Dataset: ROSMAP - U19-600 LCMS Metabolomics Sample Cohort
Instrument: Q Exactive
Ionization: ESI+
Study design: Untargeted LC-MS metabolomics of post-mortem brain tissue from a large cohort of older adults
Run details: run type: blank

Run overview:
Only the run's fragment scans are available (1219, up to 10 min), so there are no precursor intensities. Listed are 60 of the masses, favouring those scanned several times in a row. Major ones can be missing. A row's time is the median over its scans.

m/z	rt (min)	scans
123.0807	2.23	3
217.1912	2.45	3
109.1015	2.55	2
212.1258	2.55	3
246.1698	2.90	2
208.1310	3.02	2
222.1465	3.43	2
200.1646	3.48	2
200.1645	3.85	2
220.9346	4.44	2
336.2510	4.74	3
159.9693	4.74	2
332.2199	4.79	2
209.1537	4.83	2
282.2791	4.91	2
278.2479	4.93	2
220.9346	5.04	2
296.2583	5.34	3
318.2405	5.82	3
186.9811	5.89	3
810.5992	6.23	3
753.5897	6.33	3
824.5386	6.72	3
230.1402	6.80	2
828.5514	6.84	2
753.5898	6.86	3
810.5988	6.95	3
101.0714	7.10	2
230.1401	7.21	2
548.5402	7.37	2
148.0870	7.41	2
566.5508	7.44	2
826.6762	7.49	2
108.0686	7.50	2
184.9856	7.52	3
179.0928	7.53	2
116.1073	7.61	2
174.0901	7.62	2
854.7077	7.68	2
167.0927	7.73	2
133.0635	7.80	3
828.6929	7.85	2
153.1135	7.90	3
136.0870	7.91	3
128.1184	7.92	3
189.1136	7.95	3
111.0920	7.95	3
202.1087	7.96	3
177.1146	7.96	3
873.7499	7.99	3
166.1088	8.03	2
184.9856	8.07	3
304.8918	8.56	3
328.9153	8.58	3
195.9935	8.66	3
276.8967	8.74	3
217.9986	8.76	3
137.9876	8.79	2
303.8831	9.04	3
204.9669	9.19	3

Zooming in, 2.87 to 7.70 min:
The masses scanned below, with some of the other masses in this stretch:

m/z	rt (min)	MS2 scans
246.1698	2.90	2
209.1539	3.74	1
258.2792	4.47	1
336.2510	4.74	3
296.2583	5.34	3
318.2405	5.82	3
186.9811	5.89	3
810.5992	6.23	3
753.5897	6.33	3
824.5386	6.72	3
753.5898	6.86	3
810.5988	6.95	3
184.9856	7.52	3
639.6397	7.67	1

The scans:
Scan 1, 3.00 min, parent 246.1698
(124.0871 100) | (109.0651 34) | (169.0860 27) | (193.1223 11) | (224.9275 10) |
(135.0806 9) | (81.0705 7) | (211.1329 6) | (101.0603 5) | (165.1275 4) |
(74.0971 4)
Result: Ion C12H24NO4+, likely [M+NH4]+ of C12H20O4; structure open.

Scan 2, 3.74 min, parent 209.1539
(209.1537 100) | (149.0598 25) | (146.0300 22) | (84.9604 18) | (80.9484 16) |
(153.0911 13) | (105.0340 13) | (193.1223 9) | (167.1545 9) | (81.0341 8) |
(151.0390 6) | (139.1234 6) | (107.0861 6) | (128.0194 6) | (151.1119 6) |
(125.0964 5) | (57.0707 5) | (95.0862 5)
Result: Ion formula C13H21O2+; adduct and structure open. This scan alone may not settle the call.

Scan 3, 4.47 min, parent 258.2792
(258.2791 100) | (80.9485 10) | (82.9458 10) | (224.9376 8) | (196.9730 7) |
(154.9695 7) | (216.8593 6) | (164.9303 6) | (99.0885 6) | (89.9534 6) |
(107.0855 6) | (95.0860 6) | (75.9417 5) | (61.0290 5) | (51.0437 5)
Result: Best ion formula, uncertain: C16H36NO+. This scan alone may not settle the call.

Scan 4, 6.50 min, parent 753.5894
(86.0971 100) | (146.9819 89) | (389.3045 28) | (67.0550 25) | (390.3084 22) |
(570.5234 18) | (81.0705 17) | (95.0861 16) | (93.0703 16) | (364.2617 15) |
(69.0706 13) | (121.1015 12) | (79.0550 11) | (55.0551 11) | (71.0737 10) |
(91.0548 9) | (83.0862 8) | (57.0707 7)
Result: Probably SM 36:1;O2, C41H83N2O6P, as [M+Na]+. This scan alone may not settle the call.
Peaks:
- 55.0551 C4H7+
- 57.0707 C4H9+
- 67.0550 C5H7+
- 69.0706 C5H9+
- 79.0550 C6H7+
- 81.0705 C6H9+
- 83.0862 C6H11+
- 86.0971 C5H12N+
- 91.0548 C7H7+
- 93.0703 C7H9+
- 95.0861 C7H11+
- 121.1015 C9H13+
- 146.9819 C2H5NaO4P+
- 570.5234 C36H69NNaO2+

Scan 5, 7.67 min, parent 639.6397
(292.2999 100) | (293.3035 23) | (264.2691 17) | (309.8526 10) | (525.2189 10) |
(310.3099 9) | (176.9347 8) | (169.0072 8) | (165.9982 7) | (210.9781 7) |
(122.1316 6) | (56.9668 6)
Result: Candidate ion formulas, none certain: C40H83N2O3+ 0.22.

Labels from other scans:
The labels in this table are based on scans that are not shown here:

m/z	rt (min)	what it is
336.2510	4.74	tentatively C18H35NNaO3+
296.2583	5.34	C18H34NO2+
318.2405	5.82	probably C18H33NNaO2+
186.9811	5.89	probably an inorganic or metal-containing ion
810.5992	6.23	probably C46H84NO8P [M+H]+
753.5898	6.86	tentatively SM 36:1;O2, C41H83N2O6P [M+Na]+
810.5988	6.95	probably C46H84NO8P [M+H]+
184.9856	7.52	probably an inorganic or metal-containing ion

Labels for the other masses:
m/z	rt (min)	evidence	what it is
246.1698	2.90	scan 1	probably C12H20O4 [M+NH4]+
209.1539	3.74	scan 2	probably C13H21O2+
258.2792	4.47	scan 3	tentatively C16H36NO+
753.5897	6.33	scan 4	likely SM 36:1;O2, C41H83N2O6P [M+Na]+
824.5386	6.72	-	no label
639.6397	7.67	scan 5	no label